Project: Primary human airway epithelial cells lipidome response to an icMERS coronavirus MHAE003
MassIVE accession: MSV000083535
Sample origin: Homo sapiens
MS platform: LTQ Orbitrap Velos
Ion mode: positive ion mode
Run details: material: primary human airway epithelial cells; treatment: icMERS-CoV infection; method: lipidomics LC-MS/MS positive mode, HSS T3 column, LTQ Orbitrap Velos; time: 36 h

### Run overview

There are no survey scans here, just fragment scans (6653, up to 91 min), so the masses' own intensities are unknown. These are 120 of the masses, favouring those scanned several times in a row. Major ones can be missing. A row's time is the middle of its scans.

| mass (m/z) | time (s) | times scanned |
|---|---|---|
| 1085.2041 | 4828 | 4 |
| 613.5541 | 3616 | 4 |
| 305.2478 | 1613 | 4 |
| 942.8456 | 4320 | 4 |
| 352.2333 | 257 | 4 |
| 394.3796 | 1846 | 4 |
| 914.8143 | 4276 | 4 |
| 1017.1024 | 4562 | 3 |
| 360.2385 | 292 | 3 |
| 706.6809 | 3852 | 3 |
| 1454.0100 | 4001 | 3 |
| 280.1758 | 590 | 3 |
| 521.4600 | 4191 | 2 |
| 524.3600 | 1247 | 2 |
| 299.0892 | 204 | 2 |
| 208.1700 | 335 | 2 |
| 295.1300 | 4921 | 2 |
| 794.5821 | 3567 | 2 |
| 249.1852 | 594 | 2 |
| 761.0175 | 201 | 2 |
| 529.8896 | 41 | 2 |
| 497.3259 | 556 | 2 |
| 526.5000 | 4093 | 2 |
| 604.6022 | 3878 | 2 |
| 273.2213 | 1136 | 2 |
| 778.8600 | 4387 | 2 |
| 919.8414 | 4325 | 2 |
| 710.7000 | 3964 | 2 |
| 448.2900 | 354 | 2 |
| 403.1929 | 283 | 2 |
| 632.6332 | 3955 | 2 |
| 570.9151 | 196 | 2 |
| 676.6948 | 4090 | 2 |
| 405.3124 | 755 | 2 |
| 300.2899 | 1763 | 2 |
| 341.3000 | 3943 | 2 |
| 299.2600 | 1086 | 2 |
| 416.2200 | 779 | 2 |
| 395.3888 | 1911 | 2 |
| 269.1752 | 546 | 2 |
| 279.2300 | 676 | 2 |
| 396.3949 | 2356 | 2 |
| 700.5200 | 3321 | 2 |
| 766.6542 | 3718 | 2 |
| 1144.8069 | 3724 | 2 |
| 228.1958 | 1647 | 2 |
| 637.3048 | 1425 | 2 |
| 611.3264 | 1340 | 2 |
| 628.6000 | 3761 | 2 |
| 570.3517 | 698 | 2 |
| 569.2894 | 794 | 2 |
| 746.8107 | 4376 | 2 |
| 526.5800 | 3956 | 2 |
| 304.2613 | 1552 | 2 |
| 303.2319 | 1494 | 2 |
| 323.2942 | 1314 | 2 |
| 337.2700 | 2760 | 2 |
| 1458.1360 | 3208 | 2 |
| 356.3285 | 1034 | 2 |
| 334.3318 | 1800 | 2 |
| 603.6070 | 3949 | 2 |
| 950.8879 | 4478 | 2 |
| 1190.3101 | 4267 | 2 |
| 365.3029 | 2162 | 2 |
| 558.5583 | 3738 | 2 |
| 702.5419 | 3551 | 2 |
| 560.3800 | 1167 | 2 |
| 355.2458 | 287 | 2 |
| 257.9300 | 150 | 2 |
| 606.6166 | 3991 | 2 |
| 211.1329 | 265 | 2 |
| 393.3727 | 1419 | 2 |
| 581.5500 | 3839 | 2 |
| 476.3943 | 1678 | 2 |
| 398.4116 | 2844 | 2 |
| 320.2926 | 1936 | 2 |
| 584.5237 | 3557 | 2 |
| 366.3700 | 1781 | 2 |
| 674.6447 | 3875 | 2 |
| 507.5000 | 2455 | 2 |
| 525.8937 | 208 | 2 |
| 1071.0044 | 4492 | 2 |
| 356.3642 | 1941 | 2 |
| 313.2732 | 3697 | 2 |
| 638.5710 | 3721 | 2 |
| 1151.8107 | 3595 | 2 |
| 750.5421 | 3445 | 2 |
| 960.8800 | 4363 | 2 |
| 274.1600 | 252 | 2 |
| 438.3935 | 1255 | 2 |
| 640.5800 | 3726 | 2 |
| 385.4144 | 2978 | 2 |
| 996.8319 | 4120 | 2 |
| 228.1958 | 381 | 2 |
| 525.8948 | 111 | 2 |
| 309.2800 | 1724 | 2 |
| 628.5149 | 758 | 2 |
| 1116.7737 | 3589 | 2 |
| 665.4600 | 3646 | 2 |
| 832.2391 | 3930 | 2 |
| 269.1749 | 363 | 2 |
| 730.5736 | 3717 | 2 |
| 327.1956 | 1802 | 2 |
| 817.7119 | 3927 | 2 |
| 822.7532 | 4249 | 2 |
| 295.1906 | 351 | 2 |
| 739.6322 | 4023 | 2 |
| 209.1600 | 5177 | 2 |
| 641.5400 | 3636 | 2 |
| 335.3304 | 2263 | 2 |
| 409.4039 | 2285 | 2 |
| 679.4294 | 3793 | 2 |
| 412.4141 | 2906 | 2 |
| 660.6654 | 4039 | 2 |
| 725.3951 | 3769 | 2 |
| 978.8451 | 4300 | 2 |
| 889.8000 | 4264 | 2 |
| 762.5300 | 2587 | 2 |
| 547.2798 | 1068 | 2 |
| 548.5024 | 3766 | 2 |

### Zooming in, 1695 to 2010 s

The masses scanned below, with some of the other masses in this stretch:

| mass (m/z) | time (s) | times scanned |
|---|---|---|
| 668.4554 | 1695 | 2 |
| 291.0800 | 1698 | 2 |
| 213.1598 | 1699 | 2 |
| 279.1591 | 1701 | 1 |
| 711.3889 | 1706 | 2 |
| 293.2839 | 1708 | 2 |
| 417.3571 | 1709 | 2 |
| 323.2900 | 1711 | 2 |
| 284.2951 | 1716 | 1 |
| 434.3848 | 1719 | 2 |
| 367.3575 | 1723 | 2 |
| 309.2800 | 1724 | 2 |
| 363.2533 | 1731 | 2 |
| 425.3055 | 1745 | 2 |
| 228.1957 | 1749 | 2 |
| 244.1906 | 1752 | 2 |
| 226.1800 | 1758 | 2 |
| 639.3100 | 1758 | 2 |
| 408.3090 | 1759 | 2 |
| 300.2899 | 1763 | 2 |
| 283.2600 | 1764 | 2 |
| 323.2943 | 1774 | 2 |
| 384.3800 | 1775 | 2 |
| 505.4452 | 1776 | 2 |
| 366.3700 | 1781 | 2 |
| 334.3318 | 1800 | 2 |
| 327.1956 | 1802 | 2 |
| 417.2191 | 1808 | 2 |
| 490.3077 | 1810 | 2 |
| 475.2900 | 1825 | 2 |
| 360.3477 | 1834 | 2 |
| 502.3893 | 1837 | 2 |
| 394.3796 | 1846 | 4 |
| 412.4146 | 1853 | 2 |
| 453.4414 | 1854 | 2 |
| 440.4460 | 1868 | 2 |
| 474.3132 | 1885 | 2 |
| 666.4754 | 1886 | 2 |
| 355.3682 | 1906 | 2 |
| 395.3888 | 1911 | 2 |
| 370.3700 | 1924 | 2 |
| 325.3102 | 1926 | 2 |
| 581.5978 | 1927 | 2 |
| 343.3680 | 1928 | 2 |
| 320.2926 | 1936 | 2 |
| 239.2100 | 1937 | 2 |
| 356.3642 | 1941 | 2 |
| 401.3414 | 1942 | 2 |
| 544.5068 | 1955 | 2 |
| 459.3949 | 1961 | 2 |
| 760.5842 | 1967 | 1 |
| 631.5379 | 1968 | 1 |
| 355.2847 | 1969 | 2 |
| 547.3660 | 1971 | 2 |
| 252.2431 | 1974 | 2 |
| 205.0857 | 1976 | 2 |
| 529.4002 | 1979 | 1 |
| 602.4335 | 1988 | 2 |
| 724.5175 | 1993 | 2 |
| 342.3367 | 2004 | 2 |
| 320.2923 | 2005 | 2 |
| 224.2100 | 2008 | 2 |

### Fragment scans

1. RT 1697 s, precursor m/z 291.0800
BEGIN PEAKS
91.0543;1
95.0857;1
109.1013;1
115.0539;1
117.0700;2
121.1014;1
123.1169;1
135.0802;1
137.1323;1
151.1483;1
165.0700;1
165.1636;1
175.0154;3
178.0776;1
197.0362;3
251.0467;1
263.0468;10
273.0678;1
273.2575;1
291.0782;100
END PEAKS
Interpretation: Fragments with one fitting formula: 121.1014 C9H13+, 117.0700 C9H9+, 115.0539 C9H7+, 109.1013 C8H13+, 95.0857 C7H11+, 91.0543 C7H7+. No confident formula. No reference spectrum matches.

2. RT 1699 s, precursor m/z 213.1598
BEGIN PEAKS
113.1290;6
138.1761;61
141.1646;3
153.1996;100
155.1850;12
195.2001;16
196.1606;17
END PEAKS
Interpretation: Ion formula probably C11H21N2O2+. Much of the strong signal is not assigned to this ion.

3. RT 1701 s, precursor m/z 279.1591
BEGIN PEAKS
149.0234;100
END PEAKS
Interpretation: [M+H]+ of C16H22O4; a weak lead is Dibutyl phthalate, CCCCOC(=O)c1ccccc1C(=O)OCCCC or something close to it. Class: Benzene and substituted derivatives.
Peaks: 149.0234 = C8H5O3+

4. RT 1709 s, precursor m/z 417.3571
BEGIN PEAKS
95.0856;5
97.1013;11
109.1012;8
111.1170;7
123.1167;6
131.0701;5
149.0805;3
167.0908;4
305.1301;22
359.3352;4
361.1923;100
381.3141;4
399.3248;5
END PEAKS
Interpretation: Ion formula probably C24H49O5+. Much of the strong signal is not assigned to this ion.

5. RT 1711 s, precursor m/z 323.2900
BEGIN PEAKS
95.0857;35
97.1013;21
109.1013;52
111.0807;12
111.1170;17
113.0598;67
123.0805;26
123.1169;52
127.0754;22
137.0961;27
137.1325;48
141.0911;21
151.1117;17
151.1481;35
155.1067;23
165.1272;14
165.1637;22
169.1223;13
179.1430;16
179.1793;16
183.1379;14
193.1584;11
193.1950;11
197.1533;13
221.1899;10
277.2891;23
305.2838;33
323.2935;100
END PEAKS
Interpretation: Fragments with one fitting formula: 123.1169 C9H15+, 111.1170 C8H15+, 109.1013 C8H13+, 97.1013 C7H13+, 95.0857 C7H11+. No confident formula. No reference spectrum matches.

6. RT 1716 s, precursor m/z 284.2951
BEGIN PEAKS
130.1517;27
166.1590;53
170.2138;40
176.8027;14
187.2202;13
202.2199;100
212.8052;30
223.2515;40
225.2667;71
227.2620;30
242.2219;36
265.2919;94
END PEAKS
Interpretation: Likely formula C18H37NO ([M+H]+, ion C18H38NO+). Much of the strong signal is not assigned to this ion.

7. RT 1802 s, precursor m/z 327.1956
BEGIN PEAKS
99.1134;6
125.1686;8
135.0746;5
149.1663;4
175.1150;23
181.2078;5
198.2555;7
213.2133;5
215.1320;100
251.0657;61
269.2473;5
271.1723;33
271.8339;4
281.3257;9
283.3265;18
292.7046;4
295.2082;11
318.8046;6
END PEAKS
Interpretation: The ion is C21H27O3+. This scan alone may not settle the call.

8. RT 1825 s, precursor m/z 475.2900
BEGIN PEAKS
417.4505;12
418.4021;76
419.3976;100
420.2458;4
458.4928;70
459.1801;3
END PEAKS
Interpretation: Ion formula probably C28H42O4P+. The selected precursor is its M+2 isotope peak.

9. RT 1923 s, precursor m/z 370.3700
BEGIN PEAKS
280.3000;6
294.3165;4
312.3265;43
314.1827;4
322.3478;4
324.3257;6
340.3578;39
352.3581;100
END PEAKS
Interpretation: Ion formula probably C23H48NO2+.
Peaks: 280.3000 = C19H38N+; 294.3165 = C20H40N+; 312.3265 = C20H42NO+; 322.3478 = C22H44N+; 324.3257 = C21H42NO+; 340.3578 = C22H46NO+; 352.3581 = C23H46NO+

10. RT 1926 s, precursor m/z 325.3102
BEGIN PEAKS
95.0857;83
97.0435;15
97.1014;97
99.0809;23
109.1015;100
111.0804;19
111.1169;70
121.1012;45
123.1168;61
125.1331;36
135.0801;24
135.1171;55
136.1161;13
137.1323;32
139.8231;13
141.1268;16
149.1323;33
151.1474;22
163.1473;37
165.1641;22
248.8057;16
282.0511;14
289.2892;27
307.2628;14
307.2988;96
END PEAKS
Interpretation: Likely formula C21H40O2 ([M+H]+, ion C21H41O2+).
Peaks: 95.0857 = C7H11+; 97.1014 = C7H13+; 99.0809 = C6H11O+; 109.1015 = C8H13+; 111.0804 = C7H11O+; 111.1169 = C8H15+; 121.1012 = C9H13+; 123.1168 = C9H15+; 125.1331 = C9H17+; 135.1171 = C10H15+; 137.1323 = C10H17+; 141.1268 = C9H17O+; 149.1323 = C11H17+; 151.1474 = C11H19+; 163.1473 = C12H19+; 165.1641 = C12H21+; 289.2892 = C21H37+; 307.2988 = C21H39O+

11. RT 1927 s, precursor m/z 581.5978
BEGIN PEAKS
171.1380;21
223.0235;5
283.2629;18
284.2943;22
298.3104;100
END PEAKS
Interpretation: Formula candidates: C37H77N2O2+ 0.51. If right, neutral C37H76N2O2, [M+H]+. Assuming C37H77N2O2+: fragment formulas: 298.3104 C19H40NO+, 284.2943 C18H38NO+, 283.2629 C18H35O2+, 171.1380 C10H19O2+. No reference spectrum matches.

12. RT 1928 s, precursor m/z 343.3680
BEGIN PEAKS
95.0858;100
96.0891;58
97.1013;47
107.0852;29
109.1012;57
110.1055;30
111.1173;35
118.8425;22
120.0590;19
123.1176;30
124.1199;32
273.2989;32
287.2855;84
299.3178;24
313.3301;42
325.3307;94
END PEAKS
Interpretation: Fragments with one fitting formula: 123.1176 C9H15+, 111.1173 C8H15+, 109.1012 C8H13+, 107.0852 C8H11+, 97.1013 C7H13+, 95.0858 C7H11+. No confident formula. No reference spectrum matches.

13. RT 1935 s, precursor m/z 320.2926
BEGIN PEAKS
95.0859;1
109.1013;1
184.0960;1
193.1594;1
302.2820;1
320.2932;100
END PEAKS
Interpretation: Ion formula probably C21H38NO+.
Peaks: 95.0859 = C7H11+; 109.1013 = C8H13+; 193.1594 = C13H21O+; 320.2932 = C21H38NO+ (precursor)

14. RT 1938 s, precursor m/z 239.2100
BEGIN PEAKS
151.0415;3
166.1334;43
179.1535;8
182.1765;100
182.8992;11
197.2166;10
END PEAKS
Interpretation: The ion is C14H27N2O+. This scan alone may not settle the call.
Peaks: 179.1535 = C11H19N2+

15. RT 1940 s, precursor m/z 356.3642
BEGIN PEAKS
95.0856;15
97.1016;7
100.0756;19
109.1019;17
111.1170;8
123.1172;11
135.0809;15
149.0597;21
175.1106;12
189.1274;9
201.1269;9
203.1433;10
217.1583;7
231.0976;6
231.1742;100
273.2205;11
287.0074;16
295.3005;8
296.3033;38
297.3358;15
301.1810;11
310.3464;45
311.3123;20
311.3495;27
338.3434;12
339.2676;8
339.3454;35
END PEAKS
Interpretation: Fragments with one fitting formula: 123.1172 C9H15+, 111.1170 C8H15+, 109.1019 C8H13+, 97.1016 C7H13+, 95.0856 C7H11+. No confident formula. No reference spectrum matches.

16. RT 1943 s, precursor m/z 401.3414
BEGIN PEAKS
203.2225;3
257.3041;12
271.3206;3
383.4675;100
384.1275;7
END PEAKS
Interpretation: The ion is C27H45O2+. This scan alone may not settle the call. Much of the strong signal is not assigned to this ion.

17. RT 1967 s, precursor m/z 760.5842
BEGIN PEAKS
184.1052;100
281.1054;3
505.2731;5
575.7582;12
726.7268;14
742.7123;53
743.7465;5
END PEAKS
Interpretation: Ion formula probably C42H83NO8P+. Much of the strong signal is not assigned to this ion.

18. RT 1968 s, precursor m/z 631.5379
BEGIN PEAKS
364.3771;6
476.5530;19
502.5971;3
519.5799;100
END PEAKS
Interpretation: Likely inorganic or metal-containing ion.

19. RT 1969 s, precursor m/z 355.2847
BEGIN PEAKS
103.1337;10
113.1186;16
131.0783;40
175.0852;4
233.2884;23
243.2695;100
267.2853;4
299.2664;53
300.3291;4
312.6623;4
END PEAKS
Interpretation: Ion formula probably C21H39O4+. This scan alone may not settle the call. Much of the strong signal is not assigned to this ion.

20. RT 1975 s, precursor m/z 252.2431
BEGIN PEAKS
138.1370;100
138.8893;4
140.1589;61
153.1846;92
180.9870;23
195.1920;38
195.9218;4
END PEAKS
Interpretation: The ion is C15H30N3+. This scan alone may not settle the call. Much of the strong signal is not assigned to this ion.

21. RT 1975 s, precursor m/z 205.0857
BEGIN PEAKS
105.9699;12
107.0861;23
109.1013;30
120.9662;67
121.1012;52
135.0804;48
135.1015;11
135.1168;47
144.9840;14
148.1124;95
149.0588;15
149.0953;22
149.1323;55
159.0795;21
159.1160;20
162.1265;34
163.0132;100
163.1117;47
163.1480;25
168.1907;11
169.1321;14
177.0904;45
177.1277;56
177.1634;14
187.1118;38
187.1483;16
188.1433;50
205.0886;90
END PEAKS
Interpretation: The ion is C12H13O3+. This scan alone may not settle the call.

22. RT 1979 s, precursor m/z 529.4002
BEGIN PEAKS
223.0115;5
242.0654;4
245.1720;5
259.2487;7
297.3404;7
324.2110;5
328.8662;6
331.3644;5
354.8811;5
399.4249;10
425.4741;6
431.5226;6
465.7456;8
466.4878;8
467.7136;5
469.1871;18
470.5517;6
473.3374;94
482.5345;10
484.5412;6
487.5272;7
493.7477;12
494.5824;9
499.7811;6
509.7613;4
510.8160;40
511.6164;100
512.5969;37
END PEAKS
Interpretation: Ion formula probably C32H53N2O4+. This ion alone may not settle the call.

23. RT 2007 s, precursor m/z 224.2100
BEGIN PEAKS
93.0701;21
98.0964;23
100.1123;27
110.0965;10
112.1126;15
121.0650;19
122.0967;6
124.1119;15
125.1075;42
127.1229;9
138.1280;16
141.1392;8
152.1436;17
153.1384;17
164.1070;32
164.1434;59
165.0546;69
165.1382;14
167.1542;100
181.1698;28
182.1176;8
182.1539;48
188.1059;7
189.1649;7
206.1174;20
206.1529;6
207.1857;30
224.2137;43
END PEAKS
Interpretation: Ion formula probably C13H26N3+. This scan alone may not settle the call.
Peaks: 93.0701 = C7H9+; 98.0964 = C6H12N+; 100.1123 = C6H14N+; 110.0965 = C7H12N+; 112.1126 = C7H14N+; 122.0967 = C8H12N+; 124.1119 = C8H14N+; 125.1075 = C7H13N2+; 127.1229 = C7H15N2+; 138.1280 = C9H16N+; 141.1392 = C8H17N2+; 152.1436 = C10H18N+; 153.1384 = C9H17N2+; 164.1434 = C11H18N+; 165.1382 = C10H17N2+; 167.1542 = C10H19N2+; 181.1698 = C11H21N2+; 207.1857 = C13H23N2+; 224.2137 = C13H26N3+ (precursor)

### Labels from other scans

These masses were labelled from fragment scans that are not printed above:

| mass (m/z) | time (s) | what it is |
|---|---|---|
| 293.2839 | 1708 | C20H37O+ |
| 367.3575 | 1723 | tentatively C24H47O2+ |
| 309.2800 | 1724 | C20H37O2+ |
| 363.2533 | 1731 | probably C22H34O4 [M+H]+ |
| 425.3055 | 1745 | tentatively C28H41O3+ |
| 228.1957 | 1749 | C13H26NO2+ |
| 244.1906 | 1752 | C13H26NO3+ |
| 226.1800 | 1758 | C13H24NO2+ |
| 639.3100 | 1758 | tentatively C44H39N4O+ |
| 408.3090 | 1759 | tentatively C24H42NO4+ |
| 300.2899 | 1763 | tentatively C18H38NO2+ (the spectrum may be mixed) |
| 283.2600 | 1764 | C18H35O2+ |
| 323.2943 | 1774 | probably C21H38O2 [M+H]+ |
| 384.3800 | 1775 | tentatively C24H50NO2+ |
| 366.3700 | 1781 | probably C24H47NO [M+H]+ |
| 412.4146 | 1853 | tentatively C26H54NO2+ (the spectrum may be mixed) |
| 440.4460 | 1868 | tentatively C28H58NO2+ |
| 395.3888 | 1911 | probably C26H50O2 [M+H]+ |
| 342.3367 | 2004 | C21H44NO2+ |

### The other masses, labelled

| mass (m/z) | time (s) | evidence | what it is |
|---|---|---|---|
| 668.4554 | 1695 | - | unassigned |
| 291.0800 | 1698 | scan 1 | unassigned |
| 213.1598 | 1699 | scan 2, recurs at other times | tentatively C11H21N2O2+ (the spectrum may be mixed) (perhaps background, or a peak's tail) |
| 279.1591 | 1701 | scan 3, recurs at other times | tentatively Dibutyl phthalate or an isomer, C16H22O4 [M+H]+, usually a lab contaminant (perhaps background, or a peak's tail) |
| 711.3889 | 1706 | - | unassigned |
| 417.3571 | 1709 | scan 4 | tentatively C24H49O5+ (the spectrum may be mixed) |
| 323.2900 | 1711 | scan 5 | unassigned |
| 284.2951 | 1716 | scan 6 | probably C18H37NO [M+H]+ (the spectrum may be mixed) |
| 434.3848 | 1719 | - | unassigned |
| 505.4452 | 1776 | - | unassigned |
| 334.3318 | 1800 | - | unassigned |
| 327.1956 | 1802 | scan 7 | probably C21H27O3+ |
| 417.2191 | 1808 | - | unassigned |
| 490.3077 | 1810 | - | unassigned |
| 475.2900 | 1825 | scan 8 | perhaps an isotope peak of C28H42O4P+ |
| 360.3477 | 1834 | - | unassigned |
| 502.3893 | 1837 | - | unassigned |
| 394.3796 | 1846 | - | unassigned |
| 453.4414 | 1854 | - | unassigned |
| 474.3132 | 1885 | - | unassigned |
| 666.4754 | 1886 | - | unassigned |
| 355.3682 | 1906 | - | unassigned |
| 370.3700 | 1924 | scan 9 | tentatively C23H48NO2+ |
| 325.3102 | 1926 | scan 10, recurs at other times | probably C21H40O2 [M+H]+ (perhaps background, or a peak's tail) |
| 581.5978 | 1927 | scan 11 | unassigned |
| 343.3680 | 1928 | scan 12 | unassigned |
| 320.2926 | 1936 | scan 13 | tentatively C21H38NO+ |
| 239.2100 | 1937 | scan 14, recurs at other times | probably C14H27N2O+ (perhaps background, or a peak's tail) |
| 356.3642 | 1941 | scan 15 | unassigned |
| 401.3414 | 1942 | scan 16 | probably C27H45O2+ (the spectrum may be mixed) |
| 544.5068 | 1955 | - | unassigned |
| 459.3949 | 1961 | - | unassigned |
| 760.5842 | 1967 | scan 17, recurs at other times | tentatively C42H83NO8P+ (the spectrum may be mixed) (perhaps background, or a peak's tail) |
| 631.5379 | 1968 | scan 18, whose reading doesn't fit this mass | unassigned |
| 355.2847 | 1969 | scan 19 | tentatively C21H39O4+ (the spectrum may be mixed) |
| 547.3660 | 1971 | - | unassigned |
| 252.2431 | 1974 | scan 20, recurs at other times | probably C15H30N3+ (the spectrum may be mixed) (perhaps background, or a peak's tail) |
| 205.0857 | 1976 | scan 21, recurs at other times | probably C12H13O3+ (perhaps background, or a peak's tail) |
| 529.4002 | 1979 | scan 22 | tentatively C32H53N2O4+ |
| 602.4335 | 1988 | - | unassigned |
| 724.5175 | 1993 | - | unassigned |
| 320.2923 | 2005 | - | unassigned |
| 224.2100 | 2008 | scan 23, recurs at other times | tentatively C13H26N3+ (perhaps background, or a peak's tail) |